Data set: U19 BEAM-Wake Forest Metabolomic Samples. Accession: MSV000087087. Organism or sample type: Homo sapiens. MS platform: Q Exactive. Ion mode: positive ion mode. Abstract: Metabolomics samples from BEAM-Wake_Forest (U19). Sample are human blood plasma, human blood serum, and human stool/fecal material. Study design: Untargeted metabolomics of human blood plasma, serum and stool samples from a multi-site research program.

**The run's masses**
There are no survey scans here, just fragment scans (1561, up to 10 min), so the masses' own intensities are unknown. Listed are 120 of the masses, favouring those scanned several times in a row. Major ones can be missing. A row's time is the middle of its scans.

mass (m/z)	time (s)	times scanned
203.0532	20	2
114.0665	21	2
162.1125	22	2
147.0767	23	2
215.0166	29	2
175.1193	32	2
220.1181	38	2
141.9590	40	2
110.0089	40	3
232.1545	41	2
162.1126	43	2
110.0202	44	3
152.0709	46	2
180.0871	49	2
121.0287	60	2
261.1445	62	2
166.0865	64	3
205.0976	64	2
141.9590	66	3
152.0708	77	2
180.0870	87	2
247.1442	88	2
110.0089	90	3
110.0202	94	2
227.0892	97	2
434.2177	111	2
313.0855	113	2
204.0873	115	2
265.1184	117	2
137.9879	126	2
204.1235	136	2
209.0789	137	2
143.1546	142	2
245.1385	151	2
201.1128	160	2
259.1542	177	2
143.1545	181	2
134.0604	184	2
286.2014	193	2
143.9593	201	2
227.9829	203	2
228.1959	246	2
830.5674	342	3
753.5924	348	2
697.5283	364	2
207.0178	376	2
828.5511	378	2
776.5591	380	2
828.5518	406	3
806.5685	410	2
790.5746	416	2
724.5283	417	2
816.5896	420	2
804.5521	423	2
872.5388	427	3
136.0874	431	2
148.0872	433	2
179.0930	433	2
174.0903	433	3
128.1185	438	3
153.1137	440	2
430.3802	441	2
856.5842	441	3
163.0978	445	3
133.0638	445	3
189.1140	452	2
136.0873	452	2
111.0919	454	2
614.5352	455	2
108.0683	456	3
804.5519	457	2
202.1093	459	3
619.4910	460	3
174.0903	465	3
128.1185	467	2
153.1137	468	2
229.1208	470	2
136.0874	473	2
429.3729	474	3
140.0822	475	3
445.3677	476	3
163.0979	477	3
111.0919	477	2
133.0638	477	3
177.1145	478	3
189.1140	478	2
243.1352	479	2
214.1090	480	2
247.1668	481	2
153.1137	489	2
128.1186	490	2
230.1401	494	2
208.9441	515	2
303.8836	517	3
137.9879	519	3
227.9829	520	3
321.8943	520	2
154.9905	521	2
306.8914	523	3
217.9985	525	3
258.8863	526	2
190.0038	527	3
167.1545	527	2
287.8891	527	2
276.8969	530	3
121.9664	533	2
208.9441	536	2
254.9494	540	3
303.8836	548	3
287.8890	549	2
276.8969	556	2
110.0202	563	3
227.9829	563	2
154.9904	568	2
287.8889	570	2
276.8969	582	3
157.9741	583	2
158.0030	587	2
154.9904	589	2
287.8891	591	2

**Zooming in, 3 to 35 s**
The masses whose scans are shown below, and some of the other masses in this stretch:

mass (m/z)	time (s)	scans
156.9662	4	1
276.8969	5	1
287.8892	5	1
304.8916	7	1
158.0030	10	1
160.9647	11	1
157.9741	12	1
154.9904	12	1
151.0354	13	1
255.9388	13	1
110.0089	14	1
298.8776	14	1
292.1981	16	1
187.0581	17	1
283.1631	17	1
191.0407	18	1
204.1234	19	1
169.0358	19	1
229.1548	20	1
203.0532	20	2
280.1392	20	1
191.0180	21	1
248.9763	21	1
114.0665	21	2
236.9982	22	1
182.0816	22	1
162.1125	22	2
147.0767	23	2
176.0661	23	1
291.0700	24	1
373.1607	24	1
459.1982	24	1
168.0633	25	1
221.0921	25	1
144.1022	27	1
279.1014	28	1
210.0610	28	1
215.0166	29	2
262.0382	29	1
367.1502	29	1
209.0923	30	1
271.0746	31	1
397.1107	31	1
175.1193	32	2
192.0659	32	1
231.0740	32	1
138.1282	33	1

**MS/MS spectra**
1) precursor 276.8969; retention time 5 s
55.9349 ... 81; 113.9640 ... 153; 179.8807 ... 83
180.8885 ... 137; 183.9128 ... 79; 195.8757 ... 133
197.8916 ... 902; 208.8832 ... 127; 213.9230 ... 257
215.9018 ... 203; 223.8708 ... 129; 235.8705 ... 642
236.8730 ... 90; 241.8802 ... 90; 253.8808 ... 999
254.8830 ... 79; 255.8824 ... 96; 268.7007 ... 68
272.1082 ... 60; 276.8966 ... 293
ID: Likely inorganic or metal-containing ion. Confidence 0.80.

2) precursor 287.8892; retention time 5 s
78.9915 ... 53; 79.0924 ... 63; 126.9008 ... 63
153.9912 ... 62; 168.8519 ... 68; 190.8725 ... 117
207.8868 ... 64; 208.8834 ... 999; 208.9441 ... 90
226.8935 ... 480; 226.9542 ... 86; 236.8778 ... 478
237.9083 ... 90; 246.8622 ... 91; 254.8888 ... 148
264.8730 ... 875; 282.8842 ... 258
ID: Likely inorganic or metal-containing ion. Confidence 0.80.

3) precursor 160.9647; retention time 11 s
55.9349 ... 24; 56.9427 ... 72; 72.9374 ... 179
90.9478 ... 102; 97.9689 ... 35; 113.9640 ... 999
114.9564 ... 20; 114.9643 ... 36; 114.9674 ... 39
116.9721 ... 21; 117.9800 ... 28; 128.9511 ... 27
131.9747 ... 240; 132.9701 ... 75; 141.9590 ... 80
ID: Likely inorganic or metal-containing ion. Confidence 0.80.

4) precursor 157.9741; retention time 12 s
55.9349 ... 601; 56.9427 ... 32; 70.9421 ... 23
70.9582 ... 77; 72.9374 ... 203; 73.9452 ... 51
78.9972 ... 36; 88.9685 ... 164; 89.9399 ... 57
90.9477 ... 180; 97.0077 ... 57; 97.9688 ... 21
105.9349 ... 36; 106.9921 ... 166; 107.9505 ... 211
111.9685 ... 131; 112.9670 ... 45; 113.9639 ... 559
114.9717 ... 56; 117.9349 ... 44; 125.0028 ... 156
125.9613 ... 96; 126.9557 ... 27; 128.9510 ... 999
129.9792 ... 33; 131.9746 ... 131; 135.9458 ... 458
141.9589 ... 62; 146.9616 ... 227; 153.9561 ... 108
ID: Likely inorganic or metal-containing ion. Confidence 0.80.

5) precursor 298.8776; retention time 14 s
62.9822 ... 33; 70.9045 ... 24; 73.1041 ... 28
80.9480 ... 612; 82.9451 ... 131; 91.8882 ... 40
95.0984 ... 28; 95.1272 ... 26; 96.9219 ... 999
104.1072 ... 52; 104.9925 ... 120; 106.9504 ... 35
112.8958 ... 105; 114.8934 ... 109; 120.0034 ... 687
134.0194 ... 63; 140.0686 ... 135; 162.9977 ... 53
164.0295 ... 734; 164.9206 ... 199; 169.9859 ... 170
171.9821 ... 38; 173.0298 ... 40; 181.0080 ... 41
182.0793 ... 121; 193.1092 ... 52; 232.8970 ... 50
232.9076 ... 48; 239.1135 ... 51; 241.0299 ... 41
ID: Likely inorganic or metal-containing ion. Confidence 0.80.

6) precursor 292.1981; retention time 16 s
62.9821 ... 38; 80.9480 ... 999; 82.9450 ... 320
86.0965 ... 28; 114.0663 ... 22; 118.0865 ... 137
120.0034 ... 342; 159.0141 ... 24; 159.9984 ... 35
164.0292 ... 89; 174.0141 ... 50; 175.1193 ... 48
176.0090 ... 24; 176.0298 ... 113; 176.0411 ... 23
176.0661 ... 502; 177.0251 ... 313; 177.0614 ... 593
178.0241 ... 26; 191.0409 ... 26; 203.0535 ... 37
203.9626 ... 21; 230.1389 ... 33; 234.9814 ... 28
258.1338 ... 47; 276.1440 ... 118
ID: Best ion formula, uncertain: C11H26N5O4+. Another ion of the same compound would help confirm this. Much of the strong signal is not assigned to this ion.

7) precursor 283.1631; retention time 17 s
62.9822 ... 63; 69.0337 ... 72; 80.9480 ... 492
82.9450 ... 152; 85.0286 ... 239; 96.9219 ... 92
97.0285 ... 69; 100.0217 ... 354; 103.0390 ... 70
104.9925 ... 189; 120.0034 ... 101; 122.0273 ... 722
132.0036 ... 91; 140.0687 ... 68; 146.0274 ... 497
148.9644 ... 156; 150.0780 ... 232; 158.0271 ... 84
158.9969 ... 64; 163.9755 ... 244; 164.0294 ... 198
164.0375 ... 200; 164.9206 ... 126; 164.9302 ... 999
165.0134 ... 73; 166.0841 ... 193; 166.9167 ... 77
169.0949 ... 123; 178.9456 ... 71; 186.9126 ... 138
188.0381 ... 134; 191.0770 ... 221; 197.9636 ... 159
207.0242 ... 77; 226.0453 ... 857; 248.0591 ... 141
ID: Small ions: 150.0780 C6H8N5+, 103.0390 C4H7O3+, 85.0286 C4H5O2+, 69.0337 C4H5O+. Formula: undetermined. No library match.

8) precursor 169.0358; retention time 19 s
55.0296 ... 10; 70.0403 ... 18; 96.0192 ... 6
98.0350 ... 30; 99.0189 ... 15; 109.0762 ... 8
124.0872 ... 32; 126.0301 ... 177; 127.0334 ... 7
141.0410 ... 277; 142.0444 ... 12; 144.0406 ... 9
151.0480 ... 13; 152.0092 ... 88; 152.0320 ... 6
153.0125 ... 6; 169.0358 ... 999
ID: [M+H]+ of Uric acid (C5H4N4O3); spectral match. O=c1[nH]c(=O)c2[nH]c(=O)[nH]c2[nH]1.
Peak assignments:
96.0192 C3H2N3O+ loss of C2H3NO2
98.0350 C3H4N3O+ loss of C2HNO2
99.0189 C3H3N2O2+ loss of C2H2N2O
126.0301 C4H4N3O2+ loss of HNCO
141.0410 C4H5N4O2+ loss of CO
169.0358 C5H5N4O3+ precursor

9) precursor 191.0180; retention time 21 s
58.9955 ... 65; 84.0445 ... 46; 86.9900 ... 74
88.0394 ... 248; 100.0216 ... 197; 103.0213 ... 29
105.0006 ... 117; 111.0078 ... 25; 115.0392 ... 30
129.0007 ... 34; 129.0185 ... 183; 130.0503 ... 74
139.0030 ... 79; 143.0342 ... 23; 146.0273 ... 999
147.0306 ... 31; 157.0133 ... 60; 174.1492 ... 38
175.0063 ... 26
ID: Elutes with scan 8, and the two masses fit one molecule, C5H4N4O3, as [M+H]+ there and [M+Na]+ here. That would make the ion C5H4N4NaO3+.

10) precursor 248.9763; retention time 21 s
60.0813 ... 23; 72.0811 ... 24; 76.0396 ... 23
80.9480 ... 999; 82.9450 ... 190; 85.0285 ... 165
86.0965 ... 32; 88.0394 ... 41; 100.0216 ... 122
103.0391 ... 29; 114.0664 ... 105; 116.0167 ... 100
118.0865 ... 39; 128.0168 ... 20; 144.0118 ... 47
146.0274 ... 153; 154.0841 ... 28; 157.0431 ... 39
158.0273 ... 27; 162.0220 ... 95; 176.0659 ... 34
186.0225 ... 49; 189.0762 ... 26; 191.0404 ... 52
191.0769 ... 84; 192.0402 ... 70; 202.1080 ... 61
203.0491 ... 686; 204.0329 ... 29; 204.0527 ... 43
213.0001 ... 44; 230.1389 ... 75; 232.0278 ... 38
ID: Formula: undetermined. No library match.

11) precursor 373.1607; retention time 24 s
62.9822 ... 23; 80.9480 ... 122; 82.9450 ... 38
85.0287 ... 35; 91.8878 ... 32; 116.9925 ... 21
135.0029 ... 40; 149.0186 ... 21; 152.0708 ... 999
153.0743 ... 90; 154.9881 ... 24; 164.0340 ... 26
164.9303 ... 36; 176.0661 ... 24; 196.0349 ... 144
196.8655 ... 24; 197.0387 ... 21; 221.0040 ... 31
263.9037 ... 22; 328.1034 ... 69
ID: Ion C16H25N2O8+, likely [M+NH4]+ of C16H21NO8; structure open. Confidence 0.89.
Ranked candidates for C16H21NO8 [M+NH4]+:
CCOC(=O)C1OC(Oc2ccc(NC(C)=O)cc2)C(O)C(O)C1O (in silico) (15%)
CC(=O)Nc1ccc(OC2OC(COC(C)=O)C(O)C(O)C2O)cc1 (7%)
not listed (78%)
Peak assignments:
135.0029 C2H3N2O5+
152.0708 C8H10NO2+
328.1034 C14H18NO8+ loss of C2H7N

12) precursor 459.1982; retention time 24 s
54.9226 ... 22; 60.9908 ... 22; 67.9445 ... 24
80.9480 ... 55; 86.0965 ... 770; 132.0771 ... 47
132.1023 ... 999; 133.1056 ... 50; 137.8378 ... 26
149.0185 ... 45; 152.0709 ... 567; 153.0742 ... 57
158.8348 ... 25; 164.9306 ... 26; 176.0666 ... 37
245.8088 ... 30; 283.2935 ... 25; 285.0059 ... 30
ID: Small ions: 152.0709 C8H10NO2+, 132.1023 C6H14NO2+, 86.0965 C5H12N+. Formula: undetermined. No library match.

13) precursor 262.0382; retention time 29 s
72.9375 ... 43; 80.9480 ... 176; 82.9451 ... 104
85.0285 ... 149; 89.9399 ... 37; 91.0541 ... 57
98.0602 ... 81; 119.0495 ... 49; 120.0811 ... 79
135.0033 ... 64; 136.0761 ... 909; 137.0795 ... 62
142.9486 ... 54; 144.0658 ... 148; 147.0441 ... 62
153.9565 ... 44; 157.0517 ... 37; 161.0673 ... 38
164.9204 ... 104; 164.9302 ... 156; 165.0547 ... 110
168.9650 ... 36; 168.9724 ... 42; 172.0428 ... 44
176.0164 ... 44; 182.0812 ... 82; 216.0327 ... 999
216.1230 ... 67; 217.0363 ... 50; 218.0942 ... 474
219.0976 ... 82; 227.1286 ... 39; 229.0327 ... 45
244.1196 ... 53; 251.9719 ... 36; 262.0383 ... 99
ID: Tentatively tyrosine O-sulfate, NC(Cc1ccc(OS(=O)(=O)O)cc1)C(=O)O (C9H11NO6S, [M+H]+). Confidence 0.65.
Ranked candidates for C9H11NO6S [M+H]+:
tyrosine O-sulfate, NC(Cc1ccc(OS(=O)(=O)O)cc1)C(=O)O (65%)
N-sulfotyrosine, O=C(O)C(Cc1ccc(O)cc1)NS(=O)(=O)O (7%)
not listed (28%)
Peak assignments:
85.0285 C4H5O2+
91.0541 C7H7+
98.0602 C5H8NO+
119.0495 C8H7O+
120.0811 C8H10N+
136.0761 C8H10NO+
144.0658 C6H10NO3+
165.0547 C9H9O3+ loss of H3NO3S
172.0428 C7H10NO2S+ loss of C2H2O4
182.0812 C9H12NO3+ loss of SO3
216.0327 C8H10NO4S+ loss of CH2O2
262.0383 C9H12NO6S+ precursor

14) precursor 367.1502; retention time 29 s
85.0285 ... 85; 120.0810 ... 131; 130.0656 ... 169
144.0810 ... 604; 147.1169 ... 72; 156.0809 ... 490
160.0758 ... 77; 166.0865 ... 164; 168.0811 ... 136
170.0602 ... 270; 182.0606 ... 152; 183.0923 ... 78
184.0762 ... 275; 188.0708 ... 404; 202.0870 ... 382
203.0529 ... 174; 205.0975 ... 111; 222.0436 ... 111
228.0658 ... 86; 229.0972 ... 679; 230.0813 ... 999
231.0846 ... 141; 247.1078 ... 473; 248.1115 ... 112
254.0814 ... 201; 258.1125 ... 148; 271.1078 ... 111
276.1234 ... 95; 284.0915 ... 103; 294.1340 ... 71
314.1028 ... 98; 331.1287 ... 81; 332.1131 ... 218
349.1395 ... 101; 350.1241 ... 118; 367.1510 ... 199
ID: Likely 1-beta-D-Glucopyranosyl-L-tryptophan, NC(Cc1cn(C2OC(CO)C(O)C(O)C2O)c2ccccc12)C(=O)O or a close isomer (C17H22N2O7, [M+H]+). Confidence 0.75.
Peak assignments:
85.0285 C4H5O2+
120.0810 C8H10N+
130.0656 C9H8N+
144.0810 C10H10N+
147.1169 C11H15+
156.0809 C11H10N+
160.0758 C10H10NO+
166.0865 C9H12NO2+
168.0811 C12H10N+
170.0602 C11H8NO+
182.0606 C12H8NO+
183.0923 C12H11N2+
184.0762 C12H10NO+
188.0708 C11H10NO2+
202.0870 C12H12NO2+
205.0975 C11H13N2O2+
229.0972 C13H13N2O2+
230.0813 C13H12NO3+
247.1078 C13H15N2O3+
254.0814 C15H12NO3+
258.1125 C15H16NO3+
271.1078 C15H15N2O3+
276.1234 C15H18NO4+ loss of C2H5NO3
284.0915 C16H14NO4+
294.1340 C15H20NO5+ loss of C2H3NO2
314.1028 C17H16NO5+ loss of 2 H2O + NH3
331.1287 C17H19N2O5+ loss of 2 H2O
332.1131 C17H18NO6+ loss of H2O + NH3
349.1395 C17H21N2O6+ loss of H2O
350.1241 C17H20NO7+ loss of NH3
367.1510 C17H23N2O7+ precursor

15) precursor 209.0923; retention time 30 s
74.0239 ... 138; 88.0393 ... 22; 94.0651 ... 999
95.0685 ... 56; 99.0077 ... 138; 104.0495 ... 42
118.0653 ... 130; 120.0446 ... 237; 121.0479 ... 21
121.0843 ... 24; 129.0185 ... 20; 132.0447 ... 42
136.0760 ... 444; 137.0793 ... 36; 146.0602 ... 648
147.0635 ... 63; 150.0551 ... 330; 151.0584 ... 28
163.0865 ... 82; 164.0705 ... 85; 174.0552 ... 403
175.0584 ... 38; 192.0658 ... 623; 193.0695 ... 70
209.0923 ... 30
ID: Level 2: Kynurenine | C10H12N2O3 | [M+H]+ | C(=O)(O)C(N)CC(=O)c1ccccc1N.
Peak assignments:
74.0239 C2H4NO2+
88.0393 C3H6NO2+
94.0651 C6H8N+ (*c1ccccc1N)
99.0077 C4H3O3+
104.0495 C7H6N+
118.0653 C8H8N+ loss of C2H5NO3
120.0446 C7H6NO+ (*C(=O)c1ccccc1N)
132.0447 C8H6NO+ loss of C2H7NO2
136.0760 C8H10NO+ (*CC(=O)c1ccccc1N)
146.0602 C9H8NO+ loss of CH5NO2
150.0551 C8H8NO2+ loss of C2H5NO
163.0865 C9H11N2O+ loss of CH2O2
164.0705 C9H10NO2+ loss of CH3NO
174.0552 C10H8NO2+ loss of H2O + NH3
192.0658 C10H10NO3+ loss of NH3
209.0923 C10H13N2O3+ precursor

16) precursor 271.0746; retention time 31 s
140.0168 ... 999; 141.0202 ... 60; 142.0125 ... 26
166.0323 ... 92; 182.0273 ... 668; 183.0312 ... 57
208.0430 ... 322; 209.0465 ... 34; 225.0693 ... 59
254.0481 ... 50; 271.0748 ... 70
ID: Likely 3-(Cystein-S-yl)paracetamol, CC(=O)Nc1ccc(O)c(SCC(N)C(=O)O)c1 (C11H14N2O4S, [M+H]+). Confidence 0.76.
Ranked candidates for C11H14N2O4S [M+H]+:
3-(Cystein-S-yl)paracetamol, CC(=O)Nc1ccc(O)c(SCC(N)C(=O)O)c1 (76%)
not listed (24%)
Peak assignments:
140.0168 C6H6NOS+
166.0323 C8H8NOS+
182.0273 C8H8NO2S+ (*Sc1cc(NC(C)=O)ccc1O)
208.0430 C10H10NO2S+ loss of CH5NO2
225.0693 C10H13N2O2S+ loss of CH2O2
254.0481 C11H12NO4S+ loss of NH3
271.0748 C11H15N2O4S+ precursor

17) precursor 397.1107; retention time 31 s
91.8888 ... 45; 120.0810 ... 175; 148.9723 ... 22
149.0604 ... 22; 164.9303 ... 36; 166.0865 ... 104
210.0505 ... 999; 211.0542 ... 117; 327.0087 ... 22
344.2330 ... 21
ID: Small ions: 166.0865 C9H12NO2+, 120.0810 C8H10N+. Formula: undetermined. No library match.

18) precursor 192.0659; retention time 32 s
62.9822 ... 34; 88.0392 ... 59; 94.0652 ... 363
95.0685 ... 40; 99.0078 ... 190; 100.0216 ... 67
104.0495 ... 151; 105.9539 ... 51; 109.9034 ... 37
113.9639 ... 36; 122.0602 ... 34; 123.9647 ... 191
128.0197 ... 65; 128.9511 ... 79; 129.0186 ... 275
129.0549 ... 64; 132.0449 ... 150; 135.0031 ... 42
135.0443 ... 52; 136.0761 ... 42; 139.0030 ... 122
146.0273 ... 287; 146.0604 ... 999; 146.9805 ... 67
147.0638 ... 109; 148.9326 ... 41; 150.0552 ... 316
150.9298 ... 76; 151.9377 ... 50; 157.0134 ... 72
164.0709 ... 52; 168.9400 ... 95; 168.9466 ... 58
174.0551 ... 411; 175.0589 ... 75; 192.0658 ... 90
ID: Elutes with scan 15, and the two masses fit one molecule, C10H12N2O3, as [M+H]+ there and [M+H-NH3]+ here. That would make the ion C10H10NO3+.
Peak assignments:
88.0392 C3H6NO2+
94.0652 C6H8N+ loss of C4H2O3
99.0078 C4H3O3+ loss of C6H7N
104.0495 C7H6N+ loss of C3H4O3
132.0449 C8H6NO+ loss of C2H4O2
135.0443 C8H7O2+ loss of C2H3NO
136.0761 C8H10NO+ loss of C2O2
146.0604 C9H8NO+ loss of CH2O2
150.0552 C8H8NO2+ loss of C2H2O
164.0709 C9H10NO2+ loss of CO
174.0551 C10H8NO2+ loss of H2O
192.0658 C10H10NO3+ precursor

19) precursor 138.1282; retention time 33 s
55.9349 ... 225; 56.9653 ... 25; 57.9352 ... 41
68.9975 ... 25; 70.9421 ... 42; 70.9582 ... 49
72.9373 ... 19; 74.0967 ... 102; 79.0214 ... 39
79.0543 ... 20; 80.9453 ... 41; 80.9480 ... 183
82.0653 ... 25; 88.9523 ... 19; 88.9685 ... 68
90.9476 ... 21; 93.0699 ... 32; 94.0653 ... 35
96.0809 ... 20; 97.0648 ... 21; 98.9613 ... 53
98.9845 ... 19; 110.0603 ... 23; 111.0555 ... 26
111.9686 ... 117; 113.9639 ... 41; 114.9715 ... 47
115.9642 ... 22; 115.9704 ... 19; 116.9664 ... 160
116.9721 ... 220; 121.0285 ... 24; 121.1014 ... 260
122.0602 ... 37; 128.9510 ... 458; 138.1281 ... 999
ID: Best ion formula, uncertain: C9H16N+. This scan alone may not settle the call.

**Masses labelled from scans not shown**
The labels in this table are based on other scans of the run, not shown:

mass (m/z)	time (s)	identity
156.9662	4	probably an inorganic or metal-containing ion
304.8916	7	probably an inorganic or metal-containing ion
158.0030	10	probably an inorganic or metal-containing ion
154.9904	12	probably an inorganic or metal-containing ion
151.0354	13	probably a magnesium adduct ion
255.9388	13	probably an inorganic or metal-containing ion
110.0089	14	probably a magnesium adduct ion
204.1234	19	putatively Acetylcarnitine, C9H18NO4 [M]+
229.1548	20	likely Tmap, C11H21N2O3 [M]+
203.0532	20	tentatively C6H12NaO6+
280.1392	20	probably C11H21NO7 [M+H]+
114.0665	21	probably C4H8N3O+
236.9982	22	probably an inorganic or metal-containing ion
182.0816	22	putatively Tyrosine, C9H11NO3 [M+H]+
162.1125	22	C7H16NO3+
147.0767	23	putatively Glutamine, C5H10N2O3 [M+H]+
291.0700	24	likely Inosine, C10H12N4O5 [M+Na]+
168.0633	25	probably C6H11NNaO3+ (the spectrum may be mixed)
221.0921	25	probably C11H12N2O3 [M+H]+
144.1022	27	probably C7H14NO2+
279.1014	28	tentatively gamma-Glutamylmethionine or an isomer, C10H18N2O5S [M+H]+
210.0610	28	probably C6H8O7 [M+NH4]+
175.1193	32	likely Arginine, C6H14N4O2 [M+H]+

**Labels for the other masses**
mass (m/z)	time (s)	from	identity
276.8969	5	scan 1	probably an inorganic or metal-containing ion
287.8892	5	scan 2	probably an inorganic or metal-containing ion
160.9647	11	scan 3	probably an inorganic or metal-containing ion
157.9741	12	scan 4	probably an inorganic or metal-containing ion
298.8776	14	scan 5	probably an inorganic or metal-containing ion
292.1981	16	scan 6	tentatively C11H26N5O4+ (the spectrum may be mixed)
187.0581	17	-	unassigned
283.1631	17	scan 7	unassigned
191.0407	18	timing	probably [M+2Na-H]+ of the molecule that gives 147.0767 (putatively Glutamine)
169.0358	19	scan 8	putatively Uric acid, C5H4N4O3 [M+H]+
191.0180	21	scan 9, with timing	probably [M+Na]+ of the molecule that gives 169.0358 (putatively Uric acid)
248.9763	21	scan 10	unassigned
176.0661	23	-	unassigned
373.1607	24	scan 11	probably C16H21NO8 [M+NH4]+
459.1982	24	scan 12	unassigned
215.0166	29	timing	probably [M+Na]+ of the molecule that gives 210.0610 (C6H8O7)
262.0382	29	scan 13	tentatively tyrosine O-sulfate, C9H11NO6S [M+H]+
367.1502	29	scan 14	likely 1-beta-D-Glucopyranosyl-L-tryptophan or an isomer, C17H22N2O7 [M+H]+
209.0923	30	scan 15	putatively Kynurenine, C10H12N2O3 [M+H]+
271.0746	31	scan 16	likely 3-(Cystein-S-yl)paracetamol, C11H14N2O4S [M+H]+
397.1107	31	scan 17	unassigned
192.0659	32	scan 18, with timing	probably [M+H-NH3]+ of the molecule that gives 209.0923 (putatively Kynurenine)
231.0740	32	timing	probably [M+Na]+ of the molecule that gives 209.0923 (putatively Kynurenine)
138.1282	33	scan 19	tentatively C9H16N+

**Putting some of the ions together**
- At 19 s, 2 masses probably come from one molecule, putatively Uric acid (C5H4N4O3): 169.0358 [M+H]+ and 191.0180 [M+Na]+.
- At 23 s, 2 masses probably come from one molecule, putatively Glutamine (C5H10N2O3): 147.0767 [M+H]+ and 191.0407 [M+2Na-H]+.
- At 28 s, 2 masses probably come from one molecule, C6H8O7: 210.0610 [M+NH4]+ and 215.0166 [M+Na]+.
- At 30 s, 3 masses probably come from one molecule, putatively Kynurenine (C10H12N2O3): 209.0923 [M+H]+, 231.0740 [M+Na]+ and 192.0659 [M+H-NH3]+.